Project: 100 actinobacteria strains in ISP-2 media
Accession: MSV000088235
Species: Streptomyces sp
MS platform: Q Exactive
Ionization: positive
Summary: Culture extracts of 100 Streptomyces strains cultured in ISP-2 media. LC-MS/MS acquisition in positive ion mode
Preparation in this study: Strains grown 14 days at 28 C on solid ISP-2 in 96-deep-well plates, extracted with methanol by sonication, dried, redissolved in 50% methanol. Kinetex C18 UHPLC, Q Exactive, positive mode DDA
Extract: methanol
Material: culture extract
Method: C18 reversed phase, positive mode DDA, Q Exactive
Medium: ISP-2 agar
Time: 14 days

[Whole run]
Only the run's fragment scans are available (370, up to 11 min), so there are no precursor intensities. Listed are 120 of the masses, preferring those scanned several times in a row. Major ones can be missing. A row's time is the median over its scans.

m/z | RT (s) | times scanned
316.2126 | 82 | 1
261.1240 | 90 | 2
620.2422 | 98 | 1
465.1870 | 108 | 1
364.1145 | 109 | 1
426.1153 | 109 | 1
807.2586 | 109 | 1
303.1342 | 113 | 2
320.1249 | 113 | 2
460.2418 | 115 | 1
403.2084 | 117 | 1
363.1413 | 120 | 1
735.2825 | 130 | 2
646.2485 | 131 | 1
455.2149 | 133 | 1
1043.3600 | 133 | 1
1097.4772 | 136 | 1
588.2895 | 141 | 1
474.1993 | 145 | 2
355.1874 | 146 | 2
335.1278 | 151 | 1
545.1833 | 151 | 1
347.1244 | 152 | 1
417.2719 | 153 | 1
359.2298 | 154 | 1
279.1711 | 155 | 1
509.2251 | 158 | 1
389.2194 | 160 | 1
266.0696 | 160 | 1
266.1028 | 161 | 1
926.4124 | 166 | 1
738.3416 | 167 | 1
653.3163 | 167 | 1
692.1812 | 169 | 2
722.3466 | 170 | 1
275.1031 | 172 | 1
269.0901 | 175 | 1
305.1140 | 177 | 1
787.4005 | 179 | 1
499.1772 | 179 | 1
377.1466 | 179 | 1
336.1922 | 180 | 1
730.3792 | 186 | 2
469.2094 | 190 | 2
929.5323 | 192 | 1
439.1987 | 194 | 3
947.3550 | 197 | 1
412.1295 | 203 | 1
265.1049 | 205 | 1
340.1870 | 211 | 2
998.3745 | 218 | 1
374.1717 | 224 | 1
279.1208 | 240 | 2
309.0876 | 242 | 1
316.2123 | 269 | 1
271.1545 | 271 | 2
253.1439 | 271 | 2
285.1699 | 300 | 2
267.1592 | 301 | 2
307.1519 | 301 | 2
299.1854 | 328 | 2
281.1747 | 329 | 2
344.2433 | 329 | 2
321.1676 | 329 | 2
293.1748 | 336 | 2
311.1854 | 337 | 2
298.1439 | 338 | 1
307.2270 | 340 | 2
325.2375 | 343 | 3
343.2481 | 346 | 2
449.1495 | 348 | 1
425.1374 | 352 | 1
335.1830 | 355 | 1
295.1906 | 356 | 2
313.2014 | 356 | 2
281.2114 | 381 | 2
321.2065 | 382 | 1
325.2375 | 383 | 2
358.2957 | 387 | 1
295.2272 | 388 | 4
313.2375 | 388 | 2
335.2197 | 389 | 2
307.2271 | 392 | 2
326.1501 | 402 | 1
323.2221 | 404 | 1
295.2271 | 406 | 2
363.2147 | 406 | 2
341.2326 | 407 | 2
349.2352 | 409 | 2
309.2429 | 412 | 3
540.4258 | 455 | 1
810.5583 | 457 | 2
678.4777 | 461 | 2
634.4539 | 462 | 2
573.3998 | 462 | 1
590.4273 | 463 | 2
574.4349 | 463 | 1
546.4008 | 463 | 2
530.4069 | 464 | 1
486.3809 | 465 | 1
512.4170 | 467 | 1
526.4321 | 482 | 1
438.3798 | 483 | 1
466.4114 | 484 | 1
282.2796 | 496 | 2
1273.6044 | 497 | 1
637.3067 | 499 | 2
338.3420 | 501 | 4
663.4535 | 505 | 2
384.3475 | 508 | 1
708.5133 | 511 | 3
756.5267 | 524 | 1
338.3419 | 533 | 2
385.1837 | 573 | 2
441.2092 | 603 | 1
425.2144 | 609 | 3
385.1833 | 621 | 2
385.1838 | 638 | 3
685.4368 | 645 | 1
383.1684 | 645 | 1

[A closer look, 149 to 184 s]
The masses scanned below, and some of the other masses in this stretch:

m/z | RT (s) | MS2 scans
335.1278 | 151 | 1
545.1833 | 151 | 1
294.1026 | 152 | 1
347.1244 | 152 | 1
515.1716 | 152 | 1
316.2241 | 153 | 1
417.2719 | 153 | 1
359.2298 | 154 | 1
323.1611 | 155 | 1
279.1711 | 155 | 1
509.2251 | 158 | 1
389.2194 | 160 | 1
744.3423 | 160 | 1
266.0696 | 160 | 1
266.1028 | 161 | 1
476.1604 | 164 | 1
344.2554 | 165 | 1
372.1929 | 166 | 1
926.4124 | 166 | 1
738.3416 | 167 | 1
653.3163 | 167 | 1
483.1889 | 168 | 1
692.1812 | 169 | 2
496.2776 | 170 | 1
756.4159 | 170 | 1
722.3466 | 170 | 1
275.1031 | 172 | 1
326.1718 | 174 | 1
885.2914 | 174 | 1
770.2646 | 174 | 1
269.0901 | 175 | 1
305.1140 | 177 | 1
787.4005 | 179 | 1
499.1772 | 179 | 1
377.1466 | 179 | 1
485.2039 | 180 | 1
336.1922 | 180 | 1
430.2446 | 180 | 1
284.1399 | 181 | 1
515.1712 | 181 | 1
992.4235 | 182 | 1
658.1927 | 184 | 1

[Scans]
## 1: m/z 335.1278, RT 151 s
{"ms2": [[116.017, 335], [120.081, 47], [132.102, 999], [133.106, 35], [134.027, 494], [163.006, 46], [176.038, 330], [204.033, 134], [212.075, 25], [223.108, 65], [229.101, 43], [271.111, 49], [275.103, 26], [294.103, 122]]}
Ion formula probably C13H23N2O6S+. Estimated probability 0.58. Class: Carboxylic acids and derivatives.
Peak formulas, by exact mass: 116.017 C4H6NOS+ | 120.081 C8H10N+ | 132.102 C6H14NO2+ | 134.027 C4H8NO2S+ | 163.006 C5H7O4S+ | 176.038 C6H10NO3S+ | 204.033 C7H10NO4S+ | 223.108 C11H15N2O3+ | 229.101 C10H17N2O2S+ | 271.111 C12H19N2O3S+ (loss of CH2O2 + H2O)

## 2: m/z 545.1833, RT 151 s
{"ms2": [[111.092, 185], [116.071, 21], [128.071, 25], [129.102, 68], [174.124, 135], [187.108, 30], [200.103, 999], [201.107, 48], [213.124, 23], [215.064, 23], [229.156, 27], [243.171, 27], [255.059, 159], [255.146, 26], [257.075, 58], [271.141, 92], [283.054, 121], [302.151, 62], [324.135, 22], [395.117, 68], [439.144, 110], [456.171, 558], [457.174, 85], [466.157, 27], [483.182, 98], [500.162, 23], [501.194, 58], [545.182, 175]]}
Fragments with one fitting formula: 129.102 C6H13N2O+, 111.092 C6H11N2+. No formula scored well. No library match.

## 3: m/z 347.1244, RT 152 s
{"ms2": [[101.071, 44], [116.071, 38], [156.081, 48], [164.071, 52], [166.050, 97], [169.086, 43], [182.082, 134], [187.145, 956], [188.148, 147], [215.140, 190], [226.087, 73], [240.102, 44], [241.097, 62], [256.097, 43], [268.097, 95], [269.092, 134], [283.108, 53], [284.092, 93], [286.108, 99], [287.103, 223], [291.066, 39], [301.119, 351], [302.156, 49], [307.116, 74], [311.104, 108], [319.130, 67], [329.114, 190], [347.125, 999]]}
C17H19N2O6+; most likely C17H18N2O6 as [M+H]+. No structure assigned. Estimated probability 0.70.
Peak formulas, by exact mass: 101.071 C4H9N2O+ | 156.081 C11H10N+ | 164.071 C9H10NO2+ | 166.050 C8H8NO3+ | 169.086 C9H13O3+ | 182.082 C9H12NO3+ | 226.087 C14H12NO2+ | 240.102 C15H14NO2+ | 241.097 C14H13N2O2+ | 256.097 C15H14NO3+ (loss of C2H5NO3) | 268.097 C16H14NO3+ (loss of CH5NO3) | 269.092 C15H13N2O3+ (loss of C2H6O3) | 283.108 C16H15N2O3+ (loss of CH2O2 + H2O) | 284.092 C16H14NO4+ (loss of CH5NO2) | 286.108 C16H16NO4+ (loss of CH3NO2) | 287.103 C15H15N2O4+ (loss of C2H4O2) | 301.119 C16H17N2O4+ (loss of CH2O2) | 307.116 C16H19O6+ (loss of CN2) | 311.104 C17H15N2O4+ (loss of 2 H2O) | 319.130 C16H19N2O5+ (loss of CO) | 329.114 C17H17N2O5+ (loss of H2O) | 347.125 C17H19N2O6+ (precursor)

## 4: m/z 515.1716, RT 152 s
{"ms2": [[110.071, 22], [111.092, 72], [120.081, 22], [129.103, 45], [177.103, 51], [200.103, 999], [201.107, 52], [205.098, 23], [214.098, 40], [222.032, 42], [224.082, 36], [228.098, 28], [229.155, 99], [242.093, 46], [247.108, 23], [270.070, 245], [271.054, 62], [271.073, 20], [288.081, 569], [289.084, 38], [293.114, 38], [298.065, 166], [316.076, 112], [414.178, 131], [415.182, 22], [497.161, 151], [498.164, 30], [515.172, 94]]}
Losses from the precursor: H2O to 497.161. Fragments with one fitting formula: 111.092 C6H11N2+. No formula scored well. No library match.

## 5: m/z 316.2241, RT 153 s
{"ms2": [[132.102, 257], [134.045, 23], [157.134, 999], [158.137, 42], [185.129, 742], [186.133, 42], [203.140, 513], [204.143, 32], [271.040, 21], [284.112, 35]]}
C15H30N3O4+; most likely C15H29N3O4 as [M+H]+. No structure assigned. Estimated probability 0.98.
Peak formulas, by exact mass: 132.102 C6H14NO2+ | 157.134 C8H17N2O+ | 185.129 C9H17N2O2+ | 203.140 C9H19N2O3+
Chance of each structure for C15H29N3O4 [M+H]+: Leu-Ala-Leu, CC(C)CC(N)C(=O)NC(C)C(=O)NC(CC(C)C)C(=O)O (0.06) | Ala-Ile-Ile, CCC(C)C(NC(=O)C(NC(=O)C(C)N)C(C)CC)C(=O)O (0.03) | Ala-Leu-Ile, CCC(C)C(NC(=O)C(CC(C)C)NC(=O)C(C)N)C(=O)O (0.03) | not listed (0.88)

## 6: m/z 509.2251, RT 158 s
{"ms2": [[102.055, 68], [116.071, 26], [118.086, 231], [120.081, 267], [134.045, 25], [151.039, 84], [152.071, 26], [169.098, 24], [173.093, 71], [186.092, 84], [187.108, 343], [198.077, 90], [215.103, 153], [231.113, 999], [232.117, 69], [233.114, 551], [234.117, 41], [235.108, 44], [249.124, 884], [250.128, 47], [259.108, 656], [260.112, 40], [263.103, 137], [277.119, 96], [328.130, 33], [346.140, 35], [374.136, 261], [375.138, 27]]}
C23H33N4O9+; most likely C23H32N4O9 as [M+H]+. No structure assigned. A better scan would help confirm this. Estimated probability 0.81.
Peak formulas, by exact mass: 102.055 C4H8NO2+ | 118.086 C5H12NO2+ | 120.081 C8H10N+ | 151.039 C8H7O3+ | 173.093 C7H13N2O3+ | 186.092 C12H12NO+ | 187.108 C8H15N2O3+ | 198.077 C9H12NO4+ | 215.103 C9H15N2O4+ | 231.113 C13H15N2O2+ | 233.114 C9H17N2O5+ | 235.108 C12H15N2O3+ | 249.124 C13H17N2O3+ | 259.108 C14H15N2O3+ | 263.103 C13H15N2O4+ | 277.119 C14H17N2O4+ | 374.136 C18H20N3O6+
Chance of each structure for C23H32N4O9 [M+H]+: CC(C)C(NC(=O)C(CC(=O)O)NC(=O)C(N)CCC(=O)O)C(=O)NC(Cc1ccccc1)C(=O)O (in silico) (0.12) | not listed (0.88)

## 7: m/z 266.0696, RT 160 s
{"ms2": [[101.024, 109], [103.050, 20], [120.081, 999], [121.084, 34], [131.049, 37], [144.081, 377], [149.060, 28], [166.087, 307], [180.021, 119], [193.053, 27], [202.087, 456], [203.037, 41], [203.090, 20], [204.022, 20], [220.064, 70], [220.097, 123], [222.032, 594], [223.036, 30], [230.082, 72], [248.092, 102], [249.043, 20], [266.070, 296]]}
Tentative formulas, best first: C12H13ClN3O2+ 0.56. Top candidate: [M+H]+ of C12H12ClN3O2. Assuming C12H13ClN3O2+: assigned product ions: 222.032 C11H9ClNO2+, 220.064 C11H11ClN3+, 203.037 C11H8ClN2+, 202.087 C12H12NO2+, 180.021 C9H7ClNO+, 166.087 C9H12NO2+, 144.081 C10H10N+, 120.081 C8H10N+. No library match.

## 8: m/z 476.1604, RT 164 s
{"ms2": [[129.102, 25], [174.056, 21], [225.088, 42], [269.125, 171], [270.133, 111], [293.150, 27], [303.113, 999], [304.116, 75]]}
No formula scored well. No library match.

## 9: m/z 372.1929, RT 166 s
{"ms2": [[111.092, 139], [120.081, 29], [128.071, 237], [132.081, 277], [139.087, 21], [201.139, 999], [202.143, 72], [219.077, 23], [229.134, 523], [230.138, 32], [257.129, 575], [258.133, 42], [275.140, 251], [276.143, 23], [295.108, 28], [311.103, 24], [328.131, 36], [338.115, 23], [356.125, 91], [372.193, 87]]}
C20H26N3O4+; most likely C20H25N3O4 as [M+H]+. No structure assigned. Estimated probability 0.97. Class: Carboxylic acids and derivatives.
Peak formulas, by exact mass: 111.092 C6H11N2+ | 128.071 C6H10NO2+ | 132.081 C9H10N+ | 201.139 C13H17N2+ | 229.134 C14H17N2O+ | 257.129 C15H17N2O2+ | 275.140 C15H19N2O3+ (loss of C5H7NO) | 372.193 C20H26N3O4+ (precursor)

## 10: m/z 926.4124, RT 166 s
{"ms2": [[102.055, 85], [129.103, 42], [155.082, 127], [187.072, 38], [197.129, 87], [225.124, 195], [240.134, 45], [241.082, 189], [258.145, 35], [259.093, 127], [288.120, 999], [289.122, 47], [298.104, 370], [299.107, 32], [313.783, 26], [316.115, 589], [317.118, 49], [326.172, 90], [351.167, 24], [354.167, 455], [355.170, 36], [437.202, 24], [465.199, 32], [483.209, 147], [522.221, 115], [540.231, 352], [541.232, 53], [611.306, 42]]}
Fragments with one fitting formula: 155.082 C7H11N2O2+, 102.055 C4H8NO2+. No formula scored well. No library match.

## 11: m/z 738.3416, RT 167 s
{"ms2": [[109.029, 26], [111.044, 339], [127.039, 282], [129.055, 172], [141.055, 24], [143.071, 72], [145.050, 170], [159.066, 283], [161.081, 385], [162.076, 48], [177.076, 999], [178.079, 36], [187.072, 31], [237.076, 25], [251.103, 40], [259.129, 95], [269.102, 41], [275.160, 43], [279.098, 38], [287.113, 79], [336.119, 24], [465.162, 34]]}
Fragments with one fitting formula: 143.071 C7H11O3+, 129.055 C6H9O3+, 127.039 C6H7O3+, 111.044 C6H7O2+. No formula scored well. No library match.

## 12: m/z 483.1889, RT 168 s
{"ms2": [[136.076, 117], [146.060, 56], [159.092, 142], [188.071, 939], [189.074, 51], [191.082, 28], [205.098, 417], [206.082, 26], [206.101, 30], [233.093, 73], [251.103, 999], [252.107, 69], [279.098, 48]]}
[M+H]+ of C24H26N4O7; a weak lead is NC(CC(=O)O)C(=O)NC(Cc1ccc(O)cc1)C(=O)NC(Cc1c[nH]c2ccccc12)C(=O)O or something close to it. Estimated probability 0.67. Class: Polypeptides.
Peak formulas, by exact mass: 136.076 C8H10NO+ | 146.060 C9H8NO+ | 159.092 C10H11N2+ | 188.071 C11H10NO2+ | 205.098 C11H13N2O2+ | 233.093 C12H13N2O3+ | 251.103 C12H15N2O4+ | 279.098 C13H15N2O5+

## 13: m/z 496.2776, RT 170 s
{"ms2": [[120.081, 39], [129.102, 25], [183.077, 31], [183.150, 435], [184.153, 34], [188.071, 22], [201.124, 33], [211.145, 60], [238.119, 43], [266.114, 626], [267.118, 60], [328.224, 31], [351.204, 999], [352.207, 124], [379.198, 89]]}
C23H38N5O7+; most likely C23H37N5O7 as [M+H]+. No structure assigned. Estimated probability 0.97. Class: Polypeptides.
Peak formulas, by exact mass: 183.150 C10H19N2O+ | 211.145 C11H19N2O2+ | 238.119 C11H16N3O3+ | 266.114 C12H16N3O4+ | 351.204 C17H27N4O4+ | 379.198 C18H27N4O5+
Chance of each structure for C23H37N5O7 [M+H]+: CCC(C)C(NC(=O)C1CCCN1C(=O)CNC(=O)C1CCC(=O)N1)C(=O)NC(C(=O)O)C(C)C (in silico) (0.15) | CC(C)CC(NC(=O)C1CCCN1C(=O)CNC(=O)C1CCC(=O)N1)C(=O)NC(C(=O)O)C(C)C (in silico) (0.04) | not listed (0.81)

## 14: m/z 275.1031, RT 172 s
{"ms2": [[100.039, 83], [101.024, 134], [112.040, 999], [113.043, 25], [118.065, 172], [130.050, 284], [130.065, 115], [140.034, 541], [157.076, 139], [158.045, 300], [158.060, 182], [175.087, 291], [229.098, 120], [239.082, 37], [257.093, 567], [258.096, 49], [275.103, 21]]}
C14H15N2O4+; most likely C14H14N2O4 as [M+H]+. No structure assigned. Estimated probability 0.98. Class: Indoles and derivatives.
Peak formulas, by exact mass: 100.039 C4H6NO2+ | 101.024 C4H5O3+ | 112.040 C5H6NO2+ | 118.065 C8H8N+ | 130.050 C5H8NO3+ | 130.065 C9H8N+ | 140.034 C6H6NO3+ | 157.076 C10H9N2+ | 158.045 C6H8NO4+ | 158.060 C10H8NO+ | 175.087 C10H11N2O+ | 229.098 C13H13N2O2+ (loss of CH2O2) | 257.093 C14H13N2O3+ (loss of H2O) | 275.103 C14H15N2O4+ (precursor)
Chance of each structure for C14H14N2O4 [M+H]+: O=C(O)CCC(=O)NCC(=O)c1c[nH]c2ccccc12 (in silico) (0.22) | not listed (0.78)

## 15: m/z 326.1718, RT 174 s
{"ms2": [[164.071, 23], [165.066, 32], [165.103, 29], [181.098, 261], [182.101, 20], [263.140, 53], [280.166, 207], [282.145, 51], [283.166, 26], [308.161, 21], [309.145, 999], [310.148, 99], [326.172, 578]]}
C15H24N3O5+; most likely C15H23N3O5 as [M+H]+. No structure assigned. Estimated probability 0.75.
Peak formulas, by exact mass: 181.098 C9H13N2O2+ | 263.140 C14H19N2O3+ (loss of CH5NO2) | 280.166 C14H22N3O3+ (loss of CH2O2) | 282.145 C13H20N3O4+ (loss of C2H4O) | 309.145 C15H21N2O5+ (loss of NH3) | 326.172 C15H24N3O5+ (precursor)

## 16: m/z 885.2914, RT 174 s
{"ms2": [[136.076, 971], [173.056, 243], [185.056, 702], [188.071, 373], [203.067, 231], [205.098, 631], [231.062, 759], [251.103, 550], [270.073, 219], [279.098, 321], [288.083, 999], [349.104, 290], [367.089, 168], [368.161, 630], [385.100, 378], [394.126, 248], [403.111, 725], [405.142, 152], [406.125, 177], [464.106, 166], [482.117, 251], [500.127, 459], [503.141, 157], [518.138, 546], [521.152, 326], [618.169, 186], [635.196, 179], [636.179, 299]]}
Fragments with one fitting formula: 136.076 C8H10NO+. Often a marker: 136.076 (tyrosine immonium); isomers are possible. No formula scored well. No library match.

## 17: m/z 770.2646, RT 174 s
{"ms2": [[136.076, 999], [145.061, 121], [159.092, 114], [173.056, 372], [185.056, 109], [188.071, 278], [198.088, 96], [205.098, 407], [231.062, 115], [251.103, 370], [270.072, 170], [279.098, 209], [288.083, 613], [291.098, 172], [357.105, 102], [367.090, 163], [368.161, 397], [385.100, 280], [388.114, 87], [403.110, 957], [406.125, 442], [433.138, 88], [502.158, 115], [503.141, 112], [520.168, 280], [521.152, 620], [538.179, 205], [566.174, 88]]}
Fragments with one fitting formula: 159.092 C10H11N2+, 136.076 C8H10NO+. Often a marker: 136.076 (tyrosine immonium); isomers are possible. No formula scored well. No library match.

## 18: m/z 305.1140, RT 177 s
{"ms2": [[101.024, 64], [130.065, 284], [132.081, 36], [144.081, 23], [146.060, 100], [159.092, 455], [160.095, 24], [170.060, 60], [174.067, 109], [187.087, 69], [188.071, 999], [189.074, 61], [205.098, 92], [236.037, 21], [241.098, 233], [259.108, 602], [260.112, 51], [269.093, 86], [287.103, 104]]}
C15H16N2O5, seen as [M+H]+. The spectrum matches 2-(3-carboxypropanoylamino)-3-indol-3-ylpropanoic acid, O=C(O)CCC(=O)NC(Cc1c[nH]c2ccccc12)C(=O)O (MSI level 2). (Organic acids and derivatives > Carboxylic acids and derivatives).
Peak formulas, by exact mass: 101.024 C4H5O3+ (piece *C(=O)CCC(=O)O) | 130.065 C9H8N+ indolylmethyl (quinolinium) | 132.081 C9H10N+ (piece *Cc1c[nH]c2ccccc12) | 144.081 C10H10N+ | 146.060 C9H8NO+ | 159.092 C10H11N2+ tryptophan immonium | 170.060 C11H8NO+ | 187.087 C11H11N2O+ | 188.071 C11H10NO2+ (piece *C(Cc1c[nH]c2ccccc12)C(=O)O) | 205.098 C11H13N2O2+ (piece *NC(Cc1c[nH]c2ccccc12)C(=O)O) | 241.098 C14H13N2O2+ (loss of CH2O2 + H2O) | 259.108 C14H15N2O3+ (loss of CH2O2) | 269.093 C15H13N2O3+ (loss of 2 H2O) | 287.103 C15H15N2O4+ (loss of H2O)

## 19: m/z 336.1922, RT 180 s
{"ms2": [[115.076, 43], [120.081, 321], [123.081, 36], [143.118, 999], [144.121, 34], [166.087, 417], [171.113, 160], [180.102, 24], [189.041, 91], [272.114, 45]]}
C17H26N3O4+; most likely C17H25N3O4 as [M+H]+. No structure assigned. Estimated probability 0.96.
Peak formulas, by exact mass: 115.076 C6H11O2+ | 120.081 C8H10N+ | 143.118 C7H15N2O+ | 166.087 C9H12NO2+ | 171.113 C8H15N2O2+
Chance of each structure for C17H25N3O4 [M+H]+: Gly-Leu-Phe, CC(C)CC(NC(=O)CN)C(=O)NC(Cc1ccccc1)C(=O)O (0.10) | Leu-Gly-Phe, CC(C)CC(N)C(=O)NCC(=O)NC(Cc1ccccc1)C(=O)O (0.05) | Val-Ala-Phe, CC(NC(=O)C(N)C(C)C)C(=O)NC(Cc1ccccc1)C(=O)O (0.04) | not listed (0.81)

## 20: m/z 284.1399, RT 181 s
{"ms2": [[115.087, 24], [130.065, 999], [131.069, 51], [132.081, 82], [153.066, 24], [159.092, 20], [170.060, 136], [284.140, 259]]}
Level 2: cyclo(L-Trp-L-Pro) | C16H17N3O2 | [M+H]+ | O=C1NC(Cc2c[nH]c3ccccc23)C(=O)N2CCCC12. (Carboxylic acids and derivatives).
Peak formulas, by exact mass: 115.087 C5H11N2O+ | 130.065 C9H8N+ indolylmethyl (quinolinium) | 132.081 C9H10N+ (piece *Cc1c[nH]c2ccccc12) | 153.066 C7H9N2O2+ (piece *C1NC(=O)C2CCCN2C1=O) | 159.092 C10H11N2+ tryptophan immonium | 170.060 C11H8NO+ | 284.140 C16H18N3O2+ (precursor)

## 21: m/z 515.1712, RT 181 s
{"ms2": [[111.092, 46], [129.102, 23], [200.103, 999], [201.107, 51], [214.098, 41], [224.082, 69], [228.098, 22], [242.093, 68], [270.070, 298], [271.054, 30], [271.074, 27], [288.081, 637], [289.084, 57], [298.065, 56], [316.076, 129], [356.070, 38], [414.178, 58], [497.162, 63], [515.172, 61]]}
Formula only (level 4): C21H20F2N10O4, [M+H]+.
Peak formulas, by exact mass: 111.092 C6H11N2+ | 414.178 C18H21FN9O2+ | 497.162 C21H19F2N10O3+ (loss of H2O) | 515.172 C21H21F2N10O4+ (precursor)

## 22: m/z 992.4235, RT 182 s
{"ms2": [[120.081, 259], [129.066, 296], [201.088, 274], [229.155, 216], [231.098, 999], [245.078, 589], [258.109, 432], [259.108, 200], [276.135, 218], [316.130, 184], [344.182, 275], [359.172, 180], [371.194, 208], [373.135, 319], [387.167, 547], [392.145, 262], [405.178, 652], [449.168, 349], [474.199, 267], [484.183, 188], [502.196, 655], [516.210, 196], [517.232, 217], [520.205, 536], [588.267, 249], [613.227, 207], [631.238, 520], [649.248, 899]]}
Fragments with one fitting formula: 129.066 C5H9N2O2+, 120.081 C8H10N+. Often a marker: 120.081 (phenylalanine immonium); isomers are possible. No formula scored well. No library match.

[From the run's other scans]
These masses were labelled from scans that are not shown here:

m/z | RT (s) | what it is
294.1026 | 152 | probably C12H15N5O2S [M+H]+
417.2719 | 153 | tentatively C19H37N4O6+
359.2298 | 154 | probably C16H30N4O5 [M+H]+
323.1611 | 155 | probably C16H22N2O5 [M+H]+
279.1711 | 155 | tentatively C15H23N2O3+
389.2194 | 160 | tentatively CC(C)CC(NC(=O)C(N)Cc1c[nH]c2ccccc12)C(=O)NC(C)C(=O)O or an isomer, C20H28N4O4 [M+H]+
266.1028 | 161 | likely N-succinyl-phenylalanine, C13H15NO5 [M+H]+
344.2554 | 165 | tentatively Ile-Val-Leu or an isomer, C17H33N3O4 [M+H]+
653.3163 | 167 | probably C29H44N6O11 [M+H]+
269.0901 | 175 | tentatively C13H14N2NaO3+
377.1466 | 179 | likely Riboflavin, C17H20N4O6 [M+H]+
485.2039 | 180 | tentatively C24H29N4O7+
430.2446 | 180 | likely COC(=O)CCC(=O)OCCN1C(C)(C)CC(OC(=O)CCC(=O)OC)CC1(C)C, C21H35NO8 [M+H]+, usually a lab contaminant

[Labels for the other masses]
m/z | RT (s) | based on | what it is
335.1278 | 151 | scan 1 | tentatively C13H23N2O6S+
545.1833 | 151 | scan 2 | unassigned
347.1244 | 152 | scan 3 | probably C17H18N2O6 [M+H]+
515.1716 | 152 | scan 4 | unassigned
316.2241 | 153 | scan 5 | probably C15H29N3O4 [M+H]+
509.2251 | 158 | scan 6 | probably C23H32N4O9 [M+H]+
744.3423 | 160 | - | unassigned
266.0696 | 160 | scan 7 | unassigned
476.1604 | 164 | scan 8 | unassigned
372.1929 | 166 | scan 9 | probably C20H25N3O4 [M+H]+
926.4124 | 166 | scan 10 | unassigned
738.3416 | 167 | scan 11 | unassigned
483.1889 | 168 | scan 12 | tentatively NC(CC(=O)O)C(=O)NC(Cc1ccc(O)cc1)C(=O)NC(Cc1c[nH]c2ccccc12)C(=O)O or an isomer, C24H26N4O7 [M+H]+
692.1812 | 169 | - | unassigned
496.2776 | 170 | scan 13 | probably C23H37N5O7 [M+H]+
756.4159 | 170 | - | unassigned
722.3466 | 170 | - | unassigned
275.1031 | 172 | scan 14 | probably C14H14N2O4 [M+H]+
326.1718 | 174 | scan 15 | probably C15H23N3O5 [M+H]+
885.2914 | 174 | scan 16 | unassigned
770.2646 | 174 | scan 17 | unassigned
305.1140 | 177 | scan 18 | putatively 2-(3-carboxypropanoylamino)-3-indol-3-ylpropanoic acid, C15H16N2O5 [M+H]+
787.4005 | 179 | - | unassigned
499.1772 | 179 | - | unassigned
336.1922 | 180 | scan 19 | probably C17H25N3O4 [M+H]+
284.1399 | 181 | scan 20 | putatively cyclo(L-Trp-L-Pro), C16H17N3O2 [M+H]+
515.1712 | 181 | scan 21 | probably C21H20F2N10O4 [M+H]+
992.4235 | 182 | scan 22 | unassigned
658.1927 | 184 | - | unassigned